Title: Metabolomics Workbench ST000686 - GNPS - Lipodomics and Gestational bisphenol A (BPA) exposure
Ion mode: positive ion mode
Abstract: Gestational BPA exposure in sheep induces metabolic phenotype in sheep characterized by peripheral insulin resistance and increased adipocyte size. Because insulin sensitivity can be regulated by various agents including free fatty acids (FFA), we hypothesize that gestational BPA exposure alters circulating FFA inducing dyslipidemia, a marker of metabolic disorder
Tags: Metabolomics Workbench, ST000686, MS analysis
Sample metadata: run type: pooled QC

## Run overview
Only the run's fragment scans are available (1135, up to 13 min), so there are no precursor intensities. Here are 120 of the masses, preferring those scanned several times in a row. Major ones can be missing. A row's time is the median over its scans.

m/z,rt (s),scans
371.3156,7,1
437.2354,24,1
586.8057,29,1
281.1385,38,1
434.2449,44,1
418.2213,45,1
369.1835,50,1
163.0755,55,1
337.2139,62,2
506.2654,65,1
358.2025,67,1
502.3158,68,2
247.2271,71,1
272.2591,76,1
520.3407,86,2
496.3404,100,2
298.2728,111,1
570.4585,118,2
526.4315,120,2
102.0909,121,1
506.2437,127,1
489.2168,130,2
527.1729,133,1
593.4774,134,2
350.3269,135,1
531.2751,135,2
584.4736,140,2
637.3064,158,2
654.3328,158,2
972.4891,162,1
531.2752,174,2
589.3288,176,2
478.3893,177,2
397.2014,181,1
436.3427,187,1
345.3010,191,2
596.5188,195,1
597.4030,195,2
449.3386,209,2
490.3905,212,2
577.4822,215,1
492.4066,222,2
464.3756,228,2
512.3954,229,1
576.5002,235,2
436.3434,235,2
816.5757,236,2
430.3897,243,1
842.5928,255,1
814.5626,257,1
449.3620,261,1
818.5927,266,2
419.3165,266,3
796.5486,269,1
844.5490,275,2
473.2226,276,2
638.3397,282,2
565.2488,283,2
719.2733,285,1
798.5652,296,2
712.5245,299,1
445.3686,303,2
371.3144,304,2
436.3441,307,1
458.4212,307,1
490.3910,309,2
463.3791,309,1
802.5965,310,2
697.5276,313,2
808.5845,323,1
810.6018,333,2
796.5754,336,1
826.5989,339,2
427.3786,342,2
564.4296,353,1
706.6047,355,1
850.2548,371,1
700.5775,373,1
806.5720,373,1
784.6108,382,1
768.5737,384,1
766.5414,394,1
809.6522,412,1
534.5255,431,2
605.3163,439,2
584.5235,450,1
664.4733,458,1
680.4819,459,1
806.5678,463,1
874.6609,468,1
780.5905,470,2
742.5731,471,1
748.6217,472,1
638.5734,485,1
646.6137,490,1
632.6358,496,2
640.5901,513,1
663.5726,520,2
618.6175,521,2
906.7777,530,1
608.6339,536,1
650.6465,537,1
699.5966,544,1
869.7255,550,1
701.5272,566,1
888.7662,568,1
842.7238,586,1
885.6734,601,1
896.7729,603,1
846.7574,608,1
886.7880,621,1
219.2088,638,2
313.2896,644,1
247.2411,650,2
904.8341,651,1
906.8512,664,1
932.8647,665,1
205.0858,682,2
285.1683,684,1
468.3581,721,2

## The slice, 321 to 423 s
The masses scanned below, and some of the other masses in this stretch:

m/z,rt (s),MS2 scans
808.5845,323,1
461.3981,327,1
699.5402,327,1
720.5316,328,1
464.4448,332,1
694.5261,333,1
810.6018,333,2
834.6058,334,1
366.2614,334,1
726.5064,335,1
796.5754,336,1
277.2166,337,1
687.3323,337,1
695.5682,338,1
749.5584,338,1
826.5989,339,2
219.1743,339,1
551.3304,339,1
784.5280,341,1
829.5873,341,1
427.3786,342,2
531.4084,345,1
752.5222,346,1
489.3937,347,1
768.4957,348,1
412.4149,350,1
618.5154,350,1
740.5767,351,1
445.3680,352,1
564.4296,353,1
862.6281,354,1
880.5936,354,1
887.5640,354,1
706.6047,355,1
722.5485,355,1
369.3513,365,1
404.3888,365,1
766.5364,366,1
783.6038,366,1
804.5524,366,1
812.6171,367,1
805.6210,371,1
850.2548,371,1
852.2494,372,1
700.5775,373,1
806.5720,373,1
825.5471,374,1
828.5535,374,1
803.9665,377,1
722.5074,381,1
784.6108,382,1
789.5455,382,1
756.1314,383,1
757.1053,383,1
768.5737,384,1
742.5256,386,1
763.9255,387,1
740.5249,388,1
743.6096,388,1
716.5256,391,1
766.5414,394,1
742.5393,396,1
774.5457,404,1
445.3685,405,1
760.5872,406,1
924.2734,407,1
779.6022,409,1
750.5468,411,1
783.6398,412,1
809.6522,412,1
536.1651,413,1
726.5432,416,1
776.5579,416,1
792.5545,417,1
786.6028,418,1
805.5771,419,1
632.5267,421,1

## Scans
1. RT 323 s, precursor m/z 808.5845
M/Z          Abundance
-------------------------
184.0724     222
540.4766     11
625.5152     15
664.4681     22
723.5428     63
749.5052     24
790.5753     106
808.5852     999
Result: A weak lead: PC 38:5, C46H82NO8P, [M+H]+. This scan alone may not settle the call.
Peak assignments: m/z 184.0724 C5H15NO4P+; m/z 540.4766 C36H62NO2+; m/z 664.4681 C38H67NO6P+ (loss of C8H16O2); m/z 749.5052 C43H74O8P+ (loss of C3H9N); m/z 790.5753 C46H81NO7P+ (loss of H2O); m/z 808.5852 precursor

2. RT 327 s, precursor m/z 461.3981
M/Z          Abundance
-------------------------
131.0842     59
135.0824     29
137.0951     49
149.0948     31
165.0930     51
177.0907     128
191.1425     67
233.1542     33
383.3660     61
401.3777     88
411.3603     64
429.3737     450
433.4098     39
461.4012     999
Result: Likely formula C30H52O3 ([M+H]+, ion C30H53O3+).
Peak assignments: m/z 131.0842 C10H11+; m/z 137.0951 C9H13O+; m/z 149.0948 C10H13O+; m/z 177.0907 C11H13O2+; m/z 191.1425 C13H19O+; m/z 233.1542 C15H21O2+; m/z 383.3660 C28H47+ (loss of C2H6O3); m/z 401.3777 C28H49O+ (loss of C2H4O2); m/z 411.3603 C29H47O+; m/z 429.3737 C29H49O2+ (loss of CH4O); m/z 461.4012 precursor
Ranked candidates for C30H52O3 [M+H]+: COC12OC(C)(CCCC(C)CCCC(C)CCCC(C)C)CCC1=C(C)C(=O)C(C)=C2C (0.23); COCc1c(C)c(C)c(O)c2c1OC(C)(CCCC(C)CCCC(C)CCCC(C)C)CC2 (0.11); COCc1c(C)c2c(c(C)c1O)CCC(C)(CCCC(C)CCCC(C)CCCC(C)C)O2 (0.06); COC1Cc2c(C)c(O)c(C)c(C)c2OC1(C)CCCC(C)CCCC(C)CCCC(C)C (0.06); COC(C)(CCCC(C)CCCC(C)CCCC(C)C)CCC1=C(C)C(=O)C(C)=C(C)C1=O (0.06); none of these (0.48)

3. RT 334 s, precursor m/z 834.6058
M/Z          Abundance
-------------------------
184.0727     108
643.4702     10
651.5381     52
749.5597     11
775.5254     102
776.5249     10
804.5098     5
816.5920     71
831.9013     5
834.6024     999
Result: Losses from the precursor: H2O to 816.5920, C3H9N to 775.5254.

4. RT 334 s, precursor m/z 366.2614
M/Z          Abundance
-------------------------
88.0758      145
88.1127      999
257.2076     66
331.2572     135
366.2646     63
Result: Ion formula probably C21H36NO4+.
Peak assignments: m/z 88.0758 C4H10NO+; m/z 88.1127 C5H14N+; m/z 366.2646 precursor

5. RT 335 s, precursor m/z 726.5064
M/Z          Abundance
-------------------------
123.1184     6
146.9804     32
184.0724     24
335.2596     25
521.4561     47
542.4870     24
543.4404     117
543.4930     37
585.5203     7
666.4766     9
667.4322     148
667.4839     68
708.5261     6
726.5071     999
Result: Likely the lipid PC 30:1 (C38H74NO8P, [M+Na]+).
Peak assignments: m/z 146.9804 C2H5NaO4P+; m/z 585.5203 C37H70NaO3+ (loss of CH4NO5P); m/z 667.4322 C35H65NaO8P+ (loss of C3H9N); m/z 726.5071 precursor

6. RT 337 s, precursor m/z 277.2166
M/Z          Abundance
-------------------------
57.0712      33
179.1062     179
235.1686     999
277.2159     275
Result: Likely formula C18H28O2 ([M+H]+, ion C18H29O2+).
Peak assignments: m/z 179.1062 C11H15O2+ (loss of C7H14); m/z 235.1686 C15H23O2+ (loss of C3H6); m/z 277.2159 precursor

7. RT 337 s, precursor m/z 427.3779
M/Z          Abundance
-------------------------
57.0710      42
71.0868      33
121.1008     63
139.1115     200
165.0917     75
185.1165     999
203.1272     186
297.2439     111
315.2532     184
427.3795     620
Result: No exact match. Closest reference: Di(2-ethylhexyl) adipate, CCCCC(CC)COC(=O)CCCCC(=O)OCC(CC)CCCC ([M+H]+ 371.3156), shifted by +56.0626 (+C4H8). Ion C26H51O4+, neutral C26H50O4. The link is tentative.
Peak assignments: m/z 57.0710 C4H9+; m/z 185.1165 C10H17O3+; m/z 203.1272 C10H19O4+; m/z 297.2439 C18H33O3+ (loss of C8H18O); m/z 315.2532 C18H35O4+ (loss of C8H16); m/z 427.3795 precursor

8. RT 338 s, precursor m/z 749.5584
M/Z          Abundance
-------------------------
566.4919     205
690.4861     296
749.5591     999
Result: Likely formula C41H79N2O6P ([M+Na]+, ion C41H79N2NaO6P+).
Peak assignments: m/z 690.4861 C38H70NNaO6P+ (loss of C3H9N); m/z 749.5591 precursor

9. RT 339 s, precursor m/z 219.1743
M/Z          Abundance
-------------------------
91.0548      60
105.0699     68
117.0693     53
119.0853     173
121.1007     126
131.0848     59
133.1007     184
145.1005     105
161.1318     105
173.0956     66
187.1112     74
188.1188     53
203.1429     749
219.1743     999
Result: The ion is C15H23O+.
Peak assignments: m/z 91.0548 C7H7+ (loss of C8H16O); m/z 105.0699 C8H9+ (loss of C7H14O); m/z 117.0693 C9H9+ (loss of C6H14O); m/z 119.0853 C9H11+ (loss of C6H12O); m/z 121.1007 C9H13+ (loss of C6H10O); m/z 131.0848 C10H11+ (loss of C5H12O); m/z 133.1007 C10H13+ (loss of C5H10O); m/z 145.1005 C11H13+ (loss of C4H10O); m/z 161.1318 C12H17+ (loss of C3H6O); m/z 203.1429 C14H19O+ (loss of CH4); m/z 219.1743 precursor

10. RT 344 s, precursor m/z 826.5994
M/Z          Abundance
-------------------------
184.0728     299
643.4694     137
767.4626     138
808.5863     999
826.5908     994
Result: Likely formula C46H84NO9P ([M+H]+, ion C46H85NO9P+). Likely class: Glycerophospholipids. This scan alone may not settle the call.
Peak assignments: m/z 184.0728 C5H15NO4P+; m/z 643.4694 C36H68O7P+ (loss of C10H17NO2); m/z 808.5863 C46H83NO8P+ (loss of H2O); m/z 826.5908 precursor

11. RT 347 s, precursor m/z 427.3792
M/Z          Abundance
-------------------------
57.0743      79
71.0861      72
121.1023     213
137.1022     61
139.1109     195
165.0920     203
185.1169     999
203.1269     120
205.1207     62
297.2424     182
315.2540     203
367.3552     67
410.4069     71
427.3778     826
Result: Likely formula C26H50O4 ([M+H]+, ion C26H51O4+). Likely class: Fatty Acyls.
Peak assignments: m/z 71.0861 C5H11+; m/z 139.1109 C9H15O+; m/z 185.1169 C10H17O3+; m/z 203.1269 C10H19O4+; m/z 297.2424 C18H33O3+ (loss of C8H18O); m/z 315.2540 C18H35O4+ (loss of C8H16); m/z 367.3552 C24H47O2+ (loss of C2H4O2); m/z 427.3778 precursor
Ranked candidates for C26H50O4 [M+H]+: bis (2ethylhexyl) sebacate, CCCCC(CC)COC(=O)CCCCCCCCC(=O)OCC(CC)CCCC (0.07); Dioctyl sebacate, CCCCCCCCOC(=O)CCCCCCCCC(=O)OCCCCCCCC (0.06); none of these (0.87)

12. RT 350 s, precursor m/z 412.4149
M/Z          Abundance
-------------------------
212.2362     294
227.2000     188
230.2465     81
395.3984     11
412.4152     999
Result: Likely formula C26H53NO2 ([M+H]+, ion C26H54NO2+). Likely class: Fatty Acyls.
Peak assignments: m/z 212.2362 C14H30N+; m/z 227.2000 C14H27O2+ (loss of C12H27N); m/z 230.2465 C14H32NO+ (loss of C12H22O); m/z 412.4152 precursor
Ranked candidates for C26H53NO2 [M+H]+: CCCCCCCCCCCCNCCOC(=O)CCCCCCCCCCC (in silico) (0.14); none of these (0.86)

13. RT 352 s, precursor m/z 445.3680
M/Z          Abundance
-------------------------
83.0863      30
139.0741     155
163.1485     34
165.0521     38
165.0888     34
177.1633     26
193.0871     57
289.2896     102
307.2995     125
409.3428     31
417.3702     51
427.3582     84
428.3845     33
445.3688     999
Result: The ion is C29H49O3+.
Peak assignments: m/z 83.0863 C6H11+; m/z 139.0741 C8H11O2+; m/z 163.1485 C12H19+; m/z 177.1633 C13H21+; m/z 289.2896 C21H37+ (loss of C8H12O3); m/z 307.2995 C21H39O+ (loss of C8H10O2); m/z 409.3428 C29H45O+ (loss of 2 H2O); m/z 417.3702 C28H49O2+ (loss of CO); m/z 427.3582 C29H47O2+ (loss of H2O); m/z 445.3688 precursor

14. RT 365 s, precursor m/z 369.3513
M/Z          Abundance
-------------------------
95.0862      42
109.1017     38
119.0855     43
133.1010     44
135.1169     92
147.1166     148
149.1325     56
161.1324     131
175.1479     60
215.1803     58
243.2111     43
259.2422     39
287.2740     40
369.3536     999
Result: The ion is C27H45+.
Peak assignments: m/z 95.0862 C7H11+; m/z 109.1017 C8H13+; m/z 119.0855 C9H11+; m/z 133.1010 C10H13+; m/z 135.1169 C10H15+; m/z 147.1166 C11H15+; m/z 149.1325 C11H17+; m/z 161.1324 C12H17+; m/z 175.1479 C13H19+ (loss of C14H26); m/z 215.1803 C16H23+ (loss of C11H22); m/z 243.2111 C18H27+ (loss of C9H18); m/z 259.2422 C19H31+ (loss of C8H14); m/z 287.2740 C21H35+ (loss of C6H10); m/z 369.3536 precursor

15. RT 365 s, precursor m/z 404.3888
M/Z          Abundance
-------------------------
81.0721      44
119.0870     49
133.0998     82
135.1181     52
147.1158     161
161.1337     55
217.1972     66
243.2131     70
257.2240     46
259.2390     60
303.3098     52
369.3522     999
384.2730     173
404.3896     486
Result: Formula candidates: C27H50NO+, score 0.49.

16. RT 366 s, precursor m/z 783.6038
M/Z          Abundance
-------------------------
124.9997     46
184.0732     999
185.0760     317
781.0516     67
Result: Ion formula probably C44H84N2O7P+. Another ion of the same compound would help confirm this.
Peak assignments: m/z 124.9997 C2H6O4P+; m/z 184.0732 C5H15NO4P+

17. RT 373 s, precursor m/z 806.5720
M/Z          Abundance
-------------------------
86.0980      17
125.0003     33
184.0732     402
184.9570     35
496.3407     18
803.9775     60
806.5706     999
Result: Level 3: PC 38:6 | C46H80NO8P | [M+H]+. Sum composition; the individual chains are not resolved.
Peak assignments: m/z 125.0003 C2H6O4P+; m/z 184.0732 C5H15NO4P+; m/z 806.5706 precursor

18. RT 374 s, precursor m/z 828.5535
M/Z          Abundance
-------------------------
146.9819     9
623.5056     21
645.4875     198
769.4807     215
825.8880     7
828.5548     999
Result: Elutes with scan 17, and the two masses fit one molecule, C46H80NO8P, as [M+H]+ there and [M+Na]+ here. So this ion is probably C46H80NNaO8P+.
Peak assignments: m/z 146.9819 C2H5NaO4P+; m/z 769.4807 C43H71NaO8P+ (loss of C3H9N); m/z 828.5548 precursor

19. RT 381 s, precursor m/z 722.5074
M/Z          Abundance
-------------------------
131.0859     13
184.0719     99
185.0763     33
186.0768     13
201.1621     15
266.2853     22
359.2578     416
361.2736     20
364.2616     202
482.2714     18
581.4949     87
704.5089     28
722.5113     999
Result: The ion is C41H73NO7P+.
Peak assignments: m/z 184.0719 C5H15NO4P+; m/z 266.2853 C18H36N+; m/z 359.2578 C23H35O3+; m/z 361.2736 C23H37O3+; m/z 581.4949 C39H65O3+ (loss of C2H8NO4P); m/z 722.5113 precursor

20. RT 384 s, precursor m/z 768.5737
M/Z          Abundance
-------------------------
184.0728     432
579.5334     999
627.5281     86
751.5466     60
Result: The ion is C40H83NO10P+.
Peak assignments: m/z 184.0728 C5H15NO4P+; m/z 579.5334 C37H71O4+; m/z 751.5466 C40H80O10P+ (loss of NH3)

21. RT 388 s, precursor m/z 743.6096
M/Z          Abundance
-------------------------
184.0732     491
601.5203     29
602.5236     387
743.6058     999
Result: [M+H]+ of SM 37:2;O2, C42H83N2O6P (rule-based lipid annotation).
Peak assignments: m/z 184.0732 C5H15NO4P+; m/z 602.5236 C35H73NO4P+ (loss of C7H11NO2); m/z 743.6058 precursor

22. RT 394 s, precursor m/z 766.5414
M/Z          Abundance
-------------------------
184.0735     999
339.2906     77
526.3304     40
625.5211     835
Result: The ion is C43H77NO8P+.
Peak assignments: m/z 184.0735 C5H15NO4P+; m/z 339.2906 C21H39O3+; m/z 526.3304 C28H49NO6P+; m/z 625.5211 C41H69O4+ (loss of C2H8NO4P)

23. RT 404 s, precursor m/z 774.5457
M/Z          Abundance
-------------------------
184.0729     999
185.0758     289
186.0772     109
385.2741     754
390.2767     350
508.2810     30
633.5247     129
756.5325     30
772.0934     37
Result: The ion is C45H77NO7P+. Likely class: Glycerophospholipids.
Peak assignments: m/z 184.0729 C5H15NO4P+; m/z 385.2741 C25H37O3+; m/z 633.5247 C43H69O3+ (loss of C2H8NO4P)

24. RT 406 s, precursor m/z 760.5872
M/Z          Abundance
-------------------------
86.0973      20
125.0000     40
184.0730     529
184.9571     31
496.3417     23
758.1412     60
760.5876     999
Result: Level 3: PC 34:1 | C42H82NO8P | [M+H]+.
Peak assignments: m/z 125.0000 C2H6O4P+; m/z 184.0730 C5H15NO4P+; m/z 496.3417 C24H51NO7P+; m/z 760.5876 precursor

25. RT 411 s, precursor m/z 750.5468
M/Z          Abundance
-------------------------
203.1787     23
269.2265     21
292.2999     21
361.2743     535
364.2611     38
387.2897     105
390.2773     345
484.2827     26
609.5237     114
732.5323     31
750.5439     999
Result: Likely formula C43H76NO7P ([M+H]+, ion C43H77NO7P+).
Peak assignments: m/z 203.1787 C15H23+; m/z 361.2743 C23H37O3+; m/z 387.2897 C25H39O3+; m/z 484.2827 C25H43NO6P+; m/z 609.5237 C41H69O3+ (loss of C2H8NO4P); m/z 732.5323 C43H75NO6P+ (loss of H2O); m/z 750.5439 precursor

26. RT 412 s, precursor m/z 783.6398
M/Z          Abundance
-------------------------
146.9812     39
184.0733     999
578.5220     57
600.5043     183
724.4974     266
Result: Likely formula C45H87N2O6P ([M+H]+, ion C45H88N2O6P+).
Peak assignments: m/z 184.0733 C5H15NO4P+; m/z 578.5220 C33H73NO4P+

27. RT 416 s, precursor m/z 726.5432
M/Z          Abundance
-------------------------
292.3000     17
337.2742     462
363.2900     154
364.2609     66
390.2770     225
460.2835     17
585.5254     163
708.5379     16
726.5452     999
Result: Lipid PE O-36:4 (C41H76NO7P, [M+H]+); chains and positions are not fixed.
Peak assignments: m/z 337.2742 C21H37O3+; m/z 363.2900 C23H39O3+; m/z 585.5254 C39H69O3+ (loss of C2H8NO4P); m/z 726.5452 precursor

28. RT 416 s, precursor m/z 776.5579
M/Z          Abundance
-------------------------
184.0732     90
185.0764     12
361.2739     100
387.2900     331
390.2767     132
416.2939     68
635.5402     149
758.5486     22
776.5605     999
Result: The ion is C45H79NO7P+.
Peak assignments: m/z 184.0732 C5H15NO4P+; m/z 361.2739 C23H37O3+; m/z 387.2900 C25H39O3+; m/z 635.5402 C43H71O3+ (loss of C2H8NO4P); m/z 758.5486 C45H77NO6P+ (loss of H2O); m/z 776.5605 precursor

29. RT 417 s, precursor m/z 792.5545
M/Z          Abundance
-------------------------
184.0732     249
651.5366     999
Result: The ion is C45H79NO8P+.
Peak assignments: m/z 184.0732 C5H15NO4P+; m/z 651.5366 C43H71O4+ (loss of C2H8NO4P)

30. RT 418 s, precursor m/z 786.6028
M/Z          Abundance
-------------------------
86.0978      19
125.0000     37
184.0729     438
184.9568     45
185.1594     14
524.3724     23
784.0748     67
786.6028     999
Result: Level 3: PC 36:2 | C44H84NO8P | [M+H]+.
Peak assignments: m/z 125.0000 C2H6O4P+; m/z 184.0729 C5H15NO4P+; m/z 524.3724 C26H55NO7P+; m/z 786.6028 precursor

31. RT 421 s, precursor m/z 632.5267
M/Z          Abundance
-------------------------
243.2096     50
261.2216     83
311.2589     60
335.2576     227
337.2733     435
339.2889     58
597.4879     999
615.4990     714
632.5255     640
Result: Lipid: DG 18:2_18:3 (C39H66O5, [M+NH4]+). Double-bond positions are not determined.
Peak assignments: m/z 243.2096 C18H27+; m/z 261.2216 C18H29O+; m/z 311.2589 C19H35O3+; m/z 335.2576 C21H35O3+; m/z 337.2733 C21H37O3+; m/z 339.2889 C21H39O3+; m/z 597.4879 C39H65O4+ (loss of H2O + NH3); m/z 615.4990 C39H67O5+ (loss of NH3); m/z 632.5255 precursor

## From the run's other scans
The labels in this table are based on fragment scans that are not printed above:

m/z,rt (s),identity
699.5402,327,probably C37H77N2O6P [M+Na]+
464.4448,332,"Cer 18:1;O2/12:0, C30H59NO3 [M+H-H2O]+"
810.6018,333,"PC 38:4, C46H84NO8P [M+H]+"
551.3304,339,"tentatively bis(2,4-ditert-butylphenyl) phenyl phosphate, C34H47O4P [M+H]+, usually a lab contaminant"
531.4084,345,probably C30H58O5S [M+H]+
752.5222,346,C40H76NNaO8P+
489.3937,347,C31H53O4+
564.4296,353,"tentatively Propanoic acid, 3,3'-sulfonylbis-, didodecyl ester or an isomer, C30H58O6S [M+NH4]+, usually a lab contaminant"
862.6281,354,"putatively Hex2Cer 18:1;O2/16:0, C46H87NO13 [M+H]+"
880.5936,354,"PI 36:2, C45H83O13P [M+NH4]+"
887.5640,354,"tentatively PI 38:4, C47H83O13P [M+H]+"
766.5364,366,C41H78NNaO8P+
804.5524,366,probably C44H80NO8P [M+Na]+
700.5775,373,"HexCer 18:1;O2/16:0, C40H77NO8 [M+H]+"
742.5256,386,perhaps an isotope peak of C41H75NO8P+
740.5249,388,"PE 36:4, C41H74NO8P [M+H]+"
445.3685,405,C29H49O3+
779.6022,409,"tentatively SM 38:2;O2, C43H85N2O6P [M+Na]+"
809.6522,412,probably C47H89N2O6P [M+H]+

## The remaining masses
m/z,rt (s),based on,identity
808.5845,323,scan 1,"tentatively PC 38:5, C46H82NO8P [M+H]+"
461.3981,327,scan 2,probably C30H52O3 [M+H]+
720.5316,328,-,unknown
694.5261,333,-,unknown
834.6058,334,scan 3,unknown
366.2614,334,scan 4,tentatively C21H36NO4+
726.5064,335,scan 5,"likely PC 30:1, C38H74NO8P [M+Na]+"
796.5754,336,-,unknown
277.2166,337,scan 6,probably C18H28O2 [M+H]+
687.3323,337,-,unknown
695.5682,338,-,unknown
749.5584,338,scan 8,probably C41H79N2O6P [M+Na]+
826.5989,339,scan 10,probably C46H84NO9P [M+H]+
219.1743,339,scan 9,C15H23O+
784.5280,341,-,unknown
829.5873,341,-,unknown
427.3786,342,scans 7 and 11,probably C26H50O4 [M+H]+
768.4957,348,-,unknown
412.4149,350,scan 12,probably C26H53NO2 [M+H]+
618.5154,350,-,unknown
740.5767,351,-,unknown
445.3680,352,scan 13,C29H49O3+
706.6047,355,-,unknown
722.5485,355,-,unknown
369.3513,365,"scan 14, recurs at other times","C27H45+ (perhaps background, or a peak's tail)"
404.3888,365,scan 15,unknown
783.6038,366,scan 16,tentatively C44H84N2O7P+
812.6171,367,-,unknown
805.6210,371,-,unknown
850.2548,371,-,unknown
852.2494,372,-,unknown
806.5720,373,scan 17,"PC 38:6, C46H80NO8P [M+H]+"
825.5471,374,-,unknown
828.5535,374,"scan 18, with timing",probably [M+Na]+ of the molecule that gives 806.5720 (PC 38:6)
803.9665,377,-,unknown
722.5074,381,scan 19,C41H73NO7P+
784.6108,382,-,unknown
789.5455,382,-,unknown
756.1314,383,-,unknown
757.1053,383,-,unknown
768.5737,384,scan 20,C40H83NO10P+
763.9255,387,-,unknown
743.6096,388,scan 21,"SM 37:2;O2, C42H83N2O6P [M+H]+"
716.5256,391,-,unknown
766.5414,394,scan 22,C43H77NO8P+
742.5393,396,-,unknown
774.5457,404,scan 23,C45H77NO7P+
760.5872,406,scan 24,"PC 34:1, C42H82NO8P [M+H]+"
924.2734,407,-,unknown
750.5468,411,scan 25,probably C43H76NO7P [M+H]+
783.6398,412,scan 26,probably C45H87N2O6P [M+H]+
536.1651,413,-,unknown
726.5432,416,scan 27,"PE O-36:4, C41H76NO7P [M+H]+"
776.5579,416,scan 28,C45H79NO7P+
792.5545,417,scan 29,C45H79NO8P+
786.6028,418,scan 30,"PC 36:2, C44H84NO8P [M+H]+"
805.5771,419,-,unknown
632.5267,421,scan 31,"DG 18:2_18:3, C39H66O5 [M+NH4]+"

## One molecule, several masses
- At 373 s, 2 masses probably come from one molecule, PC 38:6 (C46H80NO8P): 806.5720 [M+H]+ and 828.5535 [M+Na]+.